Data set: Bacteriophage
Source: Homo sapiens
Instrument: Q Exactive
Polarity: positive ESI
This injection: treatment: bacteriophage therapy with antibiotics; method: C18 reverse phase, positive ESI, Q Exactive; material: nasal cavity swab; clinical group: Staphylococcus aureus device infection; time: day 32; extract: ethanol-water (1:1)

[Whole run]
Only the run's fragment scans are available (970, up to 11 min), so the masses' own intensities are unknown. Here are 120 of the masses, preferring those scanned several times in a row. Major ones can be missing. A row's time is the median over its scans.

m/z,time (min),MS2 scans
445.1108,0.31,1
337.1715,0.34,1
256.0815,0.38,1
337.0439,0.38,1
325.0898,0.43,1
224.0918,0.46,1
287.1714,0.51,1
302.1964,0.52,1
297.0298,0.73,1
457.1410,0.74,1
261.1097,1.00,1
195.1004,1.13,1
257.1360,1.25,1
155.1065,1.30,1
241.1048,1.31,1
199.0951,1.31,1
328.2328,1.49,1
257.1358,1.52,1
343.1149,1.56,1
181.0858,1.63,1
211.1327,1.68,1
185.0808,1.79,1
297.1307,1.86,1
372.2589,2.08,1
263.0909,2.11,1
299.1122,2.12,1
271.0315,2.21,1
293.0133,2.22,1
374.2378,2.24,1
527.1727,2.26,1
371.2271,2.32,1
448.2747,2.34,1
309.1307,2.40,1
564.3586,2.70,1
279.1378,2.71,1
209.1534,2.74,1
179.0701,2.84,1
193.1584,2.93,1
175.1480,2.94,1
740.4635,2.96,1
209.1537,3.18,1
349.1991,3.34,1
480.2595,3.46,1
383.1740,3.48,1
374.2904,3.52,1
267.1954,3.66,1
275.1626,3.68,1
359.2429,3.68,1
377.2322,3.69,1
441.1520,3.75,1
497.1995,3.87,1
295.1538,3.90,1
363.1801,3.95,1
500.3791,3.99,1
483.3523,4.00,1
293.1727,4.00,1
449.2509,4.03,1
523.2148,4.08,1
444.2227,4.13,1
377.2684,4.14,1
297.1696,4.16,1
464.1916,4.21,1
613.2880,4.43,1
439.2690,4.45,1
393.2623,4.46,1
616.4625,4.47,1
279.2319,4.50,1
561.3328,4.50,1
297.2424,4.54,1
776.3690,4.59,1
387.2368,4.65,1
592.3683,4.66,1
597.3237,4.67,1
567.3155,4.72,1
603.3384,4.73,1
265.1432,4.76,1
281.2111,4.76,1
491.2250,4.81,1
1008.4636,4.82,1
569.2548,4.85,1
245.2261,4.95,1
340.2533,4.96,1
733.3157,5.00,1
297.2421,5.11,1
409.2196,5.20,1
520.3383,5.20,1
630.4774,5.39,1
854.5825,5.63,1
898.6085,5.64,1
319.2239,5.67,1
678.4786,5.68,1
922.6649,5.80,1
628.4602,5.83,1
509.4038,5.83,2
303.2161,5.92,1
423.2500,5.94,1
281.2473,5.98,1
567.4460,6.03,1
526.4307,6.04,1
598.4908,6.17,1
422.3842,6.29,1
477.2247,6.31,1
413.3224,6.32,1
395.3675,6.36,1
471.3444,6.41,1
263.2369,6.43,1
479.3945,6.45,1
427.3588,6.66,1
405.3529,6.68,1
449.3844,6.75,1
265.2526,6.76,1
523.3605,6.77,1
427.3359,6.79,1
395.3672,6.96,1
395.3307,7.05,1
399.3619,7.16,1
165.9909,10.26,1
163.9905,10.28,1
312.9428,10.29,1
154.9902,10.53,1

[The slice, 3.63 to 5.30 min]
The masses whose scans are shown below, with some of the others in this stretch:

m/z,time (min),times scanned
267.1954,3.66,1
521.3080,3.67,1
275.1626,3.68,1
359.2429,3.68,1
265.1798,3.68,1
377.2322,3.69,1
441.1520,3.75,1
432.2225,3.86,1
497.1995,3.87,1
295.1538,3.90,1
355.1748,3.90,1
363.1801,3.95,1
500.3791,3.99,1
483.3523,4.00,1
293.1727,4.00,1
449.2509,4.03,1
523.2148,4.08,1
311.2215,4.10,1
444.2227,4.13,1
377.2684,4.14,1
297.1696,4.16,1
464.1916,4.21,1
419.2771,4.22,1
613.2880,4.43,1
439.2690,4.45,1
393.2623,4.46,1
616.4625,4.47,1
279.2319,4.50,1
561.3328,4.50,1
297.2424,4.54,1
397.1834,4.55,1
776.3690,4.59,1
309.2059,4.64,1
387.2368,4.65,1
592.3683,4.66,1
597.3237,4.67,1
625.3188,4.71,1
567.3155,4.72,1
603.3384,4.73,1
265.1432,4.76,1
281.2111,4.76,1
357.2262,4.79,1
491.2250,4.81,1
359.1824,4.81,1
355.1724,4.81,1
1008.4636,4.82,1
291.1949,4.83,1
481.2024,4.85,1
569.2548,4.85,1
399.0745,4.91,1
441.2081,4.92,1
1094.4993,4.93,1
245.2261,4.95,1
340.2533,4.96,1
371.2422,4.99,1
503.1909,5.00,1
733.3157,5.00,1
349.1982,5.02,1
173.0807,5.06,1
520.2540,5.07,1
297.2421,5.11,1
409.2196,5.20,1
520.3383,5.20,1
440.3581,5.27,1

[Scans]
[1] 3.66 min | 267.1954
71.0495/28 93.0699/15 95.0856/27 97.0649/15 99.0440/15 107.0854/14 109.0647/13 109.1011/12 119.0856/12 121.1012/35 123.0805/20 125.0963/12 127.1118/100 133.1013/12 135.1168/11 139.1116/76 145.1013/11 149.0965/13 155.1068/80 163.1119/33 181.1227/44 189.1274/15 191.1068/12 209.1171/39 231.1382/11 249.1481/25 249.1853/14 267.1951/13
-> Ion formula C16H27O3+; adduct and structure open.
Peak assignments: 71.0495 = C4H7O+ | 93.0699 = C7H9+ | 95.0856 = C7H11+ | 97.0649 = C6H9O+ | 99.0440 = C5H7O2+ | 107.0854 = C8H11+ | 109.0647 = C7H9O+ | 109.1011 = C8H13+ | 119.0856 = C9H11+ | 121.1012 = C9H13+ | 123.0805 = C8H11O+ | 125.0963 = C8H13O+ | 127.1118 = C8H15O+ | 133.1013 = C10H13+ | 135.1168 = C10H15+ | 139.1116 = C9H15O+ | 145.1013 = C11H13+ | 149.0965 = C10H13O+ | 155.1068 = C9H15O2+ | 163.1119 = C11H15O+ | 181.1227 = C11H17O2+ loss of C5H10O | 189.1274 = C13H17O+ | 209.1171 = C12H17O3+ loss of C4H10 | 249.1853 = C16H25O2+ loss of H2O | 267.1951 = C16H27O3+ precursor

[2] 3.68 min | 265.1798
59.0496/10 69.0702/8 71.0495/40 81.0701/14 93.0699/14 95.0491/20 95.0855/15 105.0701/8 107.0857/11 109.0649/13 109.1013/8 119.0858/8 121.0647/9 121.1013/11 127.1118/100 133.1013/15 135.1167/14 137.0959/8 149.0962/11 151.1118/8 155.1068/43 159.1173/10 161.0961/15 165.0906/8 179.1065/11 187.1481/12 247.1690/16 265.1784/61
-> Ion formula C16H25O3+; adduct and structure open.
Peak assignments: 59.0496 = C3H7O+ | 69.0702 = C5H9+ | 71.0495 = C4H7O+ | 81.0701 = C6H9+ | 93.0699 = C7H9+ | 95.0491 = C6H7O+ | 95.0855 = C7H11+ | 105.0701 = C8H9+ | 107.0857 = C8H11+ | 109.0649 = C7H9O+ | 109.1013 = C8H13+ | 119.0858 = C9H11+ | 121.0647 = C8H9O+ | 121.1013 = C9H13+ | 127.1118 = C8H15O+ | 133.1013 = C10H13+ | 135.1167 = C10H15+ | 137.0959 = C9H13O+ | 149.0962 = C10H13O+ | 151.1118 = C10H15O+ | 155.1068 = C9H15O2+ | 159.1173 = C12H15+ | 161.0961 = C11H13O+ | 165.0906 = C10H13O2+ | 179.1065 = C11H15O2+ loss of C5H10O | 187.1481 = C14H19+ loss of C2H6O3 | 247.1690 = C16H23O2+ loss of H2O | 265.1784 = C16H25O3+ precursor

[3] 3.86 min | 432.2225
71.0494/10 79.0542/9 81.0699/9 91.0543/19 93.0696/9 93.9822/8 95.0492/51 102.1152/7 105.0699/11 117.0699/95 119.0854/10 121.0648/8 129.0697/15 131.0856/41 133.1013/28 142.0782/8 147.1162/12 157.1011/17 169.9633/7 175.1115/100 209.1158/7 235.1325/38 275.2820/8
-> C20H34NO9+; most likely C20H30O9 as [M+NH4]+. No structure assigned.
Peak assignments: 71.0494 = C4H7O+ | 79.0542 = C6H7+ | 81.0699 = C6H9+ | 91.0543 = C7H7+ | 93.0696 = C7H9+ | 95.0492 = C6H7O+ | 105.0699 = C8H9+ | 117.0699 = C9H9+ | 119.0854 = C9H11+ | 121.0648 = C8H9O+ | 129.0697 = C10H9+ | 131.0856 = C10H11+ | 133.1013 = C10H13+ | 147.1162 = C11H15+ | 157.1011 = C12H13+ | 175.1115 = C12H15O+ | 235.1325 = C14H19O3+

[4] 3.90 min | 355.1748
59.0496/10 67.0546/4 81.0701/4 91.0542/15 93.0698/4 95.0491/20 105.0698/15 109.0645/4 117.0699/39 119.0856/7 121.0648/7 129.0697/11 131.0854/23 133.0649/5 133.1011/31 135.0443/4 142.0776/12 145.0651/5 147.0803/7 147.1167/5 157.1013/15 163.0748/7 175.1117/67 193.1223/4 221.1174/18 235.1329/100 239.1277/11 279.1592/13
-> C18H27O7+; most likely C18H26O7 as [M+H]+. No structure assigned.
Peak assignments: 59.0496 = C3H7O+ | 91.0542 = C7H7+ | 93.0698 = C7H9+ | 95.0491 = C6H7O+ | 105.0698 = C8H9+ | 117.0699 = C9H9+ | 119.0856 = C9H11+ | 121.0648 = C8H9O+ | 129.0697 = C10H9+ | 131.0854 = C10H11+ | 133.0649 = C9H9O+ | 133.1011 = C10H13+ | 142.0776 = C11H10+• | 145.0651 = C10H9O+ | 147.0803 = C10H11O+ | 147.1167 = C11H15+ | 157.1013 = C12H13+ | 163.0748 = C10H11O2+ | 175.1117 = C12H15O+ | 221.1174 = C13H17O3+ | 235.1329 = C14H19O3+ | 239.1277 = C13H19O4+ | 279.1592 = C16H23O4+ loss of C2H4O3

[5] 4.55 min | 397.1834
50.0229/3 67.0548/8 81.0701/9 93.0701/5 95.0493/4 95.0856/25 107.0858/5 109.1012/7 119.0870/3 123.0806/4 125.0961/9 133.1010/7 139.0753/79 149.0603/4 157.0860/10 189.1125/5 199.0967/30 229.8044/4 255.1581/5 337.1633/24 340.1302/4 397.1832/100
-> C18H30NaO8+; most likely C18H30O8 as [M+Na]+. No structure assigned.
Peak assignments: 67.0548 = C5H7+ | 81.0701 = C6H9+ | 93.0701 = C7H9+ | 95.0493 = C6H7O+ | 95.0856 = C7H11+ | 107.0858 = C8H11+ | 109.1012 = C8H13+ | 123.0806 = C8H11O+ | 125.0961 = C8H13O+ | 133.1010 = C10H13+ | 139.0753 = C8H11O2+ | 149.0603 = C9H9O2+ | 157.0860 = C8H13O3+ | 189.1125 = C9H17O4+ | 199.0967 = C10H15O4+ | 255.1581 = C14H23O4+ | 337.1633 = C16H26NaO6+ loss of C2H4O2 | 397.1832 = C18H30NaO8+ precursor

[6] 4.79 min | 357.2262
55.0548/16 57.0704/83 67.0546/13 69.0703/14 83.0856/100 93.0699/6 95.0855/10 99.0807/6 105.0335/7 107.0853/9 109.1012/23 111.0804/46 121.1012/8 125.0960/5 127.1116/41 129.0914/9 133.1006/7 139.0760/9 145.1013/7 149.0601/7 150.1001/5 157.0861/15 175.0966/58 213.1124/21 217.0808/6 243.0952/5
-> Ion formula probably C19H33O6+.
Peak assignments: 55.0548 = C4H7+ | 57.0704 = C4H9+ | 67.0546 = C5H7+ | 69.0703 = C5H9+ | 83.0856 = C6H11+ | 93.0699 = C7H9+ | 95.0855 = C7H11+ | 99.0807 = C6H11O+ | 105.0335 = C7H5O+ | 107.0853 = C8H11+ | 109.1012 = C8H13+ | 111.0804 = C7H11O+ | 121.1012 = C9H13+ | 125.0960 = C8H13O+ | 127.1116 = C8H15O+ | 129.0914 = C7H13O2+ | 133.1006 = C10H13+ | 139.0760 = C8H11O2+ | 145.1013 = C11H13+ | 149.0601 = C9H9O2+ | 157.0861 = C8H13O3+ | 175.0966 = C8H15O4+ | 213.1124 = C11H17O4+

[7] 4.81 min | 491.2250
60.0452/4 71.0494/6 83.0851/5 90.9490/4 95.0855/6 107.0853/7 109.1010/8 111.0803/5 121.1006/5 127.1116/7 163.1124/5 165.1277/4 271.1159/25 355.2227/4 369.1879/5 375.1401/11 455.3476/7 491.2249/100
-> C24H36NaO9+; most likely C24H36O9 as [M+Na]+. No structure assigned. Class: Benzene and substituted derivatives. This scan alone may not settle the call.
Peak assignments: 71.0494 = C4H7O+ | 83.0851 = C6H11+ | 95.0855 = C7H11+ | 107.0853 = C8H11+ | 109.1010 = C8H13+ | 111.0803 = C7H11O+ | 121.1006 = C9H13+ | 127.1116 = C8H15O+ | 163.1124 = C11H15O+ | 165.1277 = C11H17O+ | 271.1159 = C11H20NaO6+ | 369.1879 = C17H30NaO7+ | 375.1401 = C18H24NaO7+ | 491.2249 = C24H36NaO9+ precursor

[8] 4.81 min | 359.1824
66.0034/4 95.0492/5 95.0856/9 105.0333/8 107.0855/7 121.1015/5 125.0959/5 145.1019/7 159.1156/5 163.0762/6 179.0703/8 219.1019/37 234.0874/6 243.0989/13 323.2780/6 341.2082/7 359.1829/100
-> Ion formula probably C19H28NaO5+.
Peak assignments: 95.0492 = C6H7O+ | 95.0856 = C7H11+ | 105.0333 = C7H5O+ | 107.0855 = C8H11+ | 121.1015 = C9H13+ | 125.0959 = C8H13O+ | 145.1019 = C11H13+ | 163.0762 = C10H11O2+ | 179.0703 = C10H11O3+ | 219.1019 = C13H15O3+ | 243.0989 = C13H16NaO3+ | 359.1829 = C19H28NaO5+ precursor

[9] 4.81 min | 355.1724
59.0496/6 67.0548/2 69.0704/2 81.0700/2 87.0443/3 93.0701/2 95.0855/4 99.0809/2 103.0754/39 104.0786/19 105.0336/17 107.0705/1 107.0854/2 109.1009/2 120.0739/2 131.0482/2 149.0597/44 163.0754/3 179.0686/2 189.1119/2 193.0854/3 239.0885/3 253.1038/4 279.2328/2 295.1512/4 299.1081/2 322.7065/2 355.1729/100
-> Ion formula probably C16H28NaO7+. This spectrum alone may not be enough to confirm it.
Peak assignments: 59.0496 = C3H7O+ | 67.0548 = C5H7+ | 69.0704 = C5H9+ | 81.0700 = C6H9+ | 87.0443 = C4H7O2+ | 95.0855 = C7H11+ | 103.0754 = C5H11O2+ | 105.0336 = C7H5O+ | 109.1009 = C8H13+ | 149.0597 = C9H9O2+ | 163.0754 = C10H11O2+ | 179.0686 = C8H12NaO3+ | 189.1119 = C9H17O4+ | 193.0854 = C11H13O3+ | 239.0885 = C10H16NaO5+ | 253.1038 = C11H18NaO5+ | 295.1512 = C14H24NaO5+ loss of C2H4O2 | 355.1729 = C16H28NaO7+ precursor

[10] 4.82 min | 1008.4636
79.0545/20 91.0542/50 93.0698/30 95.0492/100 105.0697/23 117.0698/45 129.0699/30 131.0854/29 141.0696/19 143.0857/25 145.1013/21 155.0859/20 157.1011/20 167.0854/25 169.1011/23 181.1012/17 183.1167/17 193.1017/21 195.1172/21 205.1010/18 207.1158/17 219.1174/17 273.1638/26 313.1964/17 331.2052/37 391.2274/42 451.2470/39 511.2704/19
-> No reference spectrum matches. Formula: undetermined. Small ions: 169.1011 C13H13+, 157.1011 C12H13+, 155.0859 C12H11+, 145.1013 C11H13+, 143.0857 C11H11+, 141.0696 C11H9+, 131.0854 C10H11+, 129.0699 C10H9+, 117.0698 C9H9+, 105.0697 C8H9+, 95.0492 C6H7O+, 93.0698 C7H9+, 91.0542 C7H7+, 79.0545 C6H7+.

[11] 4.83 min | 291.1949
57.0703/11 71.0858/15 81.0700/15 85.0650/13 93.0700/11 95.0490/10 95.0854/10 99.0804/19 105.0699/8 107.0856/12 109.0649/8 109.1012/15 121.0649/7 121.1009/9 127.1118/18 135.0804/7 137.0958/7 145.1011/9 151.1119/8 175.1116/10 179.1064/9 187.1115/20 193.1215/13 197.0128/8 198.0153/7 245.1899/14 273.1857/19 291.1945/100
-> Ion formula C18H27O3+; adduct and structure open.
Peak assignments: 57.0703 = C4H9+ | 71.0858 = C5H11+ | 81.0700 = C6H9+ | 85.0650 = C5H9O+ | 93.0700 = C7H9+ | 95.0490 = C6H7O+ | 95.0854 = C7H11+ | 99.0804 = C6H11O+ | 105.0699 = C8H9+ | 107.0856 = C8H11+ | 109.0649 = C7H9O+ | 109.1012 = C8H13+ | 121.0649 = C8H9O+ | 121.1009 = C9H13+ | 127.1118 = C8H15O+ | 135.0804 = C9H11O+ | 137.0958 = C9H13O+ | 145.1011 = C11H13+ | 151.1119 = C10H15O+ | 175.1116 = C12H15O+ | 179.1064 = C11H15O2+ | 187.1115 = C13H15O+ | 193.1215 = C12H17O2+ loss of C6H10O | 245.1899 = C17H25O+ loss of CH2O2 | 273.1857 = C18H25O2+ loss of H2O | 291.1945 = C18H27O3+ precursor

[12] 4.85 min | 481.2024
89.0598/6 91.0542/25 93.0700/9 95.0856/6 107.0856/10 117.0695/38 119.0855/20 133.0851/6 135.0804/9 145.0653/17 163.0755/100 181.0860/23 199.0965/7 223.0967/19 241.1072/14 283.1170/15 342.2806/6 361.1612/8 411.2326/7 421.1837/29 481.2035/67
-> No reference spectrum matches. Formula candidates: C19H33N2O12+, score 0.79. If right, neutral C19H32N2O12, [M+H]+. Assuming C19H33N2O12+: peaks explained: 361.1612 C15H25N2O8+, 283.1170 C14H19O6+, 241.1072 C12H17O5+, 223.0967 C12H15O4+, 199.0965 C10H15O4+, 181.0860 C10H13O3+, 163.0755 C10H11O2+, 145.0653 C10H9O+, 135.0804 C9H11O+, 133.0851 C6H13O3+, 119.0855 C9H11+, 117.0695 C9H9+, 107.0856 C8H11+, 95.0856 C7H11+, 93.0700 C7H9+, 91.0542 C7H7+, 89.0598 C4H9O2+.

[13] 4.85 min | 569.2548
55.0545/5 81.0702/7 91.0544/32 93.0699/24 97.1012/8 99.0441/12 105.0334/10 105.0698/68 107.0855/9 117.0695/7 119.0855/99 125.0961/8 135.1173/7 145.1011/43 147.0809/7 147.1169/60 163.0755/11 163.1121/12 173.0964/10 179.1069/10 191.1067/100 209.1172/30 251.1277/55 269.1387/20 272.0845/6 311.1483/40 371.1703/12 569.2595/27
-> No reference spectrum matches. Formula candidates: C23H41N2O14+, score 0.76; C35H37O7+, score 0.09. Assuming C23H41N2O14+: peaks explained: 371.1703 C18H27O8+, 311.1483 C16H23O6+, 269.1387 C14H21O5+, 251.1277 C14H19O4+, 209.1172 C12H17O3+, 191.1067 C12H15O2+, 179.1069 C11H15O2+, 173.0964 C12H13O+, 163.1121 C11H15O+, 163.0755 C10H11O2+, 147.1169 C11H15+, 147.0809 C10H11O+, 145.1011 C11H13+, 135.1173 C10H15+, 125.0961 C8H13O+, 119.0855 C9H11+, 117.0695 C9H9+, 107.0855 C8H11+, 105.0698 C8H9+, 105.0334 C7H5O+, 99.0441 C5H7O2+, 97.1012 C7H13+, 93.0699 C7H9+, 91.0544 C7H7+, 81.0702 C6H9+, 55.0545 C4H7+.

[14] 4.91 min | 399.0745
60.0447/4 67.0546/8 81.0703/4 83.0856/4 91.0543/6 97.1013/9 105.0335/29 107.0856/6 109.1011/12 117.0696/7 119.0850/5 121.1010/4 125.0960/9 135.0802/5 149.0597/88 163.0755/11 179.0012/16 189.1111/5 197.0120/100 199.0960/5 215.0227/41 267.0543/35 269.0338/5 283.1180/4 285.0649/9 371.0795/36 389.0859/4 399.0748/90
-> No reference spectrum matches. Formula: undetermined. Neutral losses: CO to 371.0795. Small ions: 125.0960 C8H13O+, 119.0850 C9H11+, 117.0696 C9H9+, 109.1011 C8H13+, 107.0856 C8H11+, 97.1013 C7H13+, 91.0543 C7H7+, 67.0546 C5H7+.

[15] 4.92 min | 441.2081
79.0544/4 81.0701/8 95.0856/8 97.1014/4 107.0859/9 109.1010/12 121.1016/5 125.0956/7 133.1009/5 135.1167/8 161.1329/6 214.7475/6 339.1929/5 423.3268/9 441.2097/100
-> Ion formula probably C20H34NaO9+. This scan alone may not settle the call.
Peak assignments: 79.0544 = C6H7+ | 81.0701 = C6H9+ | 95.0856 = C7H11+ | 97.1014 = C7H13+ | 107.0859 = C8H11+ | 109.1010 = C8H13+ | 121.1016 = C9H13+ | 125.0956 = C8H13O+ | 133.1009 = C10H13+ | 135.1167 = C10H15+ | 161.1329 = C12H17+ | 441.2097 = C20H34NaO9+ precursor

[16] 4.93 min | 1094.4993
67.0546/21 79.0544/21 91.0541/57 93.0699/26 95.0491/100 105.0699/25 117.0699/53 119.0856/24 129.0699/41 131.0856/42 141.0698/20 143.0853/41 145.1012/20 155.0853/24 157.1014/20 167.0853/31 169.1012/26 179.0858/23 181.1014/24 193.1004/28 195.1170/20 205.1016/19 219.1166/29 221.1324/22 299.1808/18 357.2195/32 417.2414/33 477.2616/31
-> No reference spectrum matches. Formula: undetermined. Small ions: 169.1012 C13H13+, 157.1014 C12H13+, 155.0853 C12H11+, 145.1012 C11H13+, 143.0853 C11H11+, 141.0698 C11H9+, 131.0856 C10H11+, 129.0699 C10H9+, 119.0856 C9H11+, 117.0699 C9H9+, 105.0699 C8H9+, 95.0491 C6H7O+, 93.0699 C7H9+, 91.0541 C7H7+, 79.0544 C6H7+, 67.0546 C5H7+.

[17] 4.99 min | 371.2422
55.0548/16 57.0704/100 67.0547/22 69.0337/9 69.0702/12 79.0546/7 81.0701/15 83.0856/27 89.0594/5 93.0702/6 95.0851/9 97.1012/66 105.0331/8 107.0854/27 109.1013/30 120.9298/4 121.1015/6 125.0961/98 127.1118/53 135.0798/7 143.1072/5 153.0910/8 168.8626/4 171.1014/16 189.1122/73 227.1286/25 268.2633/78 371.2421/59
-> Ion formula probably C20H35O6+.
Peak assignments: 55.0548 = C4H7+ | 57.0704 = C4H9+ | 67.0547 = C5H7+ | 69.0337 = C4H5O+ | 69.0702 = C5H9+ | 79.0546 = C6H7+ | 81.0701 = C6H9+ | 83.0856 = C6H11+ | 89.0594 = C4H9O2+ | 93.0702 = C7H9+ | 95.0851 = C7H11+ | 97.1012 = C7H13+ | 105.0331 = C7H5O+ | 107.0854 = C8H11+ | 109.1013 = C8H13+ | 121.1015 = C9H13+ | 125.0961 = C8H13O+ | 127.1118 = C8H15O+ | 135.0798 = C9H11O+ | 143.1072 = C8H15O2+ | 153.0910 = C9H13O2+ | 171.1014 = C9H15O3+ | 189.1122 = C9H17O4+ | 227.1286 = C12H19O4+ | 371.2421 = C20H35O6+ precursor

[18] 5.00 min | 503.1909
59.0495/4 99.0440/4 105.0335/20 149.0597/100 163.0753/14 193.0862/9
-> Ion formula probably C26H31O10+. Class: Benzene and substituted derivatives.
Peak assignments: 99.0440 = C5H7O2+ | 105.0335 = C7H5O+ | 149.0597 = C9H9O2+ | 163.0753 = C10H11O2+ | 193.0862 = C11H13O3+

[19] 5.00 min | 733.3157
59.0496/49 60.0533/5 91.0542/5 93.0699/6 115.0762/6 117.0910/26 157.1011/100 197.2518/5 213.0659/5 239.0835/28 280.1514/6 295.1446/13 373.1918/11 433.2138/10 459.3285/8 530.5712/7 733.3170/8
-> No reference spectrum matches. Formula: undetermined. Small ions: 157.1011 C12H13+, 117.0910 C6H13O2+, 93.0699 C7H9+, 91.0542 C7H7+, 59.0496 C3H7O+.

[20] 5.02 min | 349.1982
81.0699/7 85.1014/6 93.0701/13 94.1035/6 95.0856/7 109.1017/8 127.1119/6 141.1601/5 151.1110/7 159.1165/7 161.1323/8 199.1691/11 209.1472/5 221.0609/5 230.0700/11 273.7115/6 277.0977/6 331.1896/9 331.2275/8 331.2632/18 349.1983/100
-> Ion formula probably C18H30NaO5+. Another ion of the same compound would help confirm this.
Peak assignments: 81.0699 = C6H9+ | 85.1014 = C6H13+ | 93.0701 = C7H9+ | 95.0856 = C7H11+ | 109.1017 = C8H13+ | 127.1119 = C8H15O+ | 151.1110 = C10H15O+ | 159.1165 = C12H15+ | 161.1323 = C12H17+ | 199.1691 = C12H23O2+ | 349.1983 = C18H30NaO5+ precursor

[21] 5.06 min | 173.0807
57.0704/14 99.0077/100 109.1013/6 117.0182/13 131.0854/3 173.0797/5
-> Ion formula C8H13O4+; adduct and structure open.
Peak assignments: 57.0704 = C4H9+ | 99.0077 = C4H3O3+ loss of C4H10O | 117.0182 = C4H5O4+ loss of C4H8 | 173.0797 = C8H13O4+ precursor

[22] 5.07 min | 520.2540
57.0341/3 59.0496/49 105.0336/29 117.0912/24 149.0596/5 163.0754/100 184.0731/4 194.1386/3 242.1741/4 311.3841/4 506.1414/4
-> C27H38NO9+; most likely C27H34O9 as [M+NH4]+. No structure assigned. Class: Benzene and substituted derivatives.
Peak assignments: 59.0496 = C3H7O+ | 105.0336 = C7H5O+ | 117.0912 = C6H13O2+ | 149.0596 = C9H9O2+ | 163.0754 = C10H11O2+

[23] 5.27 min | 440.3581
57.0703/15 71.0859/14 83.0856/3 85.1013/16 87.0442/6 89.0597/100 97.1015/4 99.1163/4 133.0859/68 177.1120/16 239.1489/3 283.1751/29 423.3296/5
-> C22H50NO7+; most likely C22H46O7 as [M+NH4]+. No structure assigned. Class: Organooxygen compounds.
Peak assignments: 57.0703 = C4H9+ | 71.0859 = C5H11+ | 85.1013 = C6H13+ | 87.0442 = C4H7O2+ | 89.0597 = C4H9O2+ | 133.0859 = C6H13O3+ | 177.1120 = C8H17O4+ | 283.1751 = C12H27O7+
Chance of each structure for C22H46O7 [M+NH4]+: CCCCCCCCCCOCCOCCOCCOCCOCCOCCO, p=45% | CC(C)CCCCCCCOCCOCCOCCOCCOCCOCCO, p=6% | not listed, p=49%

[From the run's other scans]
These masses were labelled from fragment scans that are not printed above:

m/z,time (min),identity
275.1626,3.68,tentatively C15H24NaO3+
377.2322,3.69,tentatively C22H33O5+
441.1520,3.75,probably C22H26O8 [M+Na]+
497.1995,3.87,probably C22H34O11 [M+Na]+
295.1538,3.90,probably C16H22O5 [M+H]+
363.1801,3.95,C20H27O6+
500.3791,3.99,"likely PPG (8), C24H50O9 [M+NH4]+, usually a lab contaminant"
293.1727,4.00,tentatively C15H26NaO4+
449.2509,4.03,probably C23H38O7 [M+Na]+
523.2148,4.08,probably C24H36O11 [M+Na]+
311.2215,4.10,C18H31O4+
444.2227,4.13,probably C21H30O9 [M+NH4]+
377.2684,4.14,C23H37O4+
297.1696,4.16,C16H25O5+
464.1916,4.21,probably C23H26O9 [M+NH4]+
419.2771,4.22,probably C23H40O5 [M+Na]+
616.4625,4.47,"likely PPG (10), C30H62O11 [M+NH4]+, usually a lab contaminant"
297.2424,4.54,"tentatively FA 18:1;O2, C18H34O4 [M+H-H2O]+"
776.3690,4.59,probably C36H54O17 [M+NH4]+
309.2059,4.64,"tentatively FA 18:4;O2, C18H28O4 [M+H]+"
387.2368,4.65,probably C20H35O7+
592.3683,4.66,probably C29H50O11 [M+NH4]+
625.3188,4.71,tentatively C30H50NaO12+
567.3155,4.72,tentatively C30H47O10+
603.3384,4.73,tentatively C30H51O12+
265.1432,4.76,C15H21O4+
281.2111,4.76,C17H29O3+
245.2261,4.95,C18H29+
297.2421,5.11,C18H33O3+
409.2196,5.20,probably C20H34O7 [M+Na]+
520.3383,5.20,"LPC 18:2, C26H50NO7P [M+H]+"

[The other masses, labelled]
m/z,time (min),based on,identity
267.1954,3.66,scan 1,C16H27O3+
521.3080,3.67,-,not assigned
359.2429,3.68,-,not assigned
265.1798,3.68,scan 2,C16H25O3+
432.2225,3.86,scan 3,probably C20H30O9 [M+NH4]+
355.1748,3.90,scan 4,probably C18H26O7 [M+H]+
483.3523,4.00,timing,"probably [M+H]+ of the molecule that gives 500.3791 (likely PPG (8)), usually a lab contaminant"
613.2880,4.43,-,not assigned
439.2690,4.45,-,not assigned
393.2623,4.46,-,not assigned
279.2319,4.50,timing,probably [M+H-2H2O]+ of the molecule that gives 297.2424 (tentatively FA 18:1;O2)
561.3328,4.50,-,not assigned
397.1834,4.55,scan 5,probably C18H30O8 [M+Na]+
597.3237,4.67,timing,probably [M+Na]+ of the molecule that gives 592.3683 (C29H50O11)
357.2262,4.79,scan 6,tentatively C19H33O6+
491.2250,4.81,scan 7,probably C24H36O9 [M+Na]+
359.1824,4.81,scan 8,tentatively C19H28NaO5+
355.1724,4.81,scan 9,tentatively C16H28NaO7+
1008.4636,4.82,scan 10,not assigned
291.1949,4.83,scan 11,C18H27O3+
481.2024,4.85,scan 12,not assigned
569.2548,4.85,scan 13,not assigned
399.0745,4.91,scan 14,not assigned
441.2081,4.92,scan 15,tentatively C20H34NaO9+
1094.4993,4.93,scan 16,not assigned
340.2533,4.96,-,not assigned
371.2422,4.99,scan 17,tentatively C20H35O6+
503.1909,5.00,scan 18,tentatively C26H31O10+
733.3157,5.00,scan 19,not assigned
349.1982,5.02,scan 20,tentatively C18H30NaO5+
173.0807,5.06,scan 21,C8H13O4+
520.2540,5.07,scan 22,probably C27H34O9 [M+NH4]+
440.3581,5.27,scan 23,probably C22H46O7 [M+NH4]+

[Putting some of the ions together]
- At 3.99 min, 2 masses probably come from one molecule, likely PPG (8) (C24H50O9), usually a lab contaminant: 500.3791 [M+NH4]+ and 483.3523 [M+H]+.
- At 4.54 min, 2 masses probably come from one molecule, tentatively FA 18:1;O2 (C18H34O4): 297.2424 [M+H-H2O]+ and 279.2319 [M+H-2H2O]+.
- At 4.66 min, 2 masses probably come from one molecule, C29H50O11: 592.3683 [M+NH4]+ and 597.3237 [M+Na]+.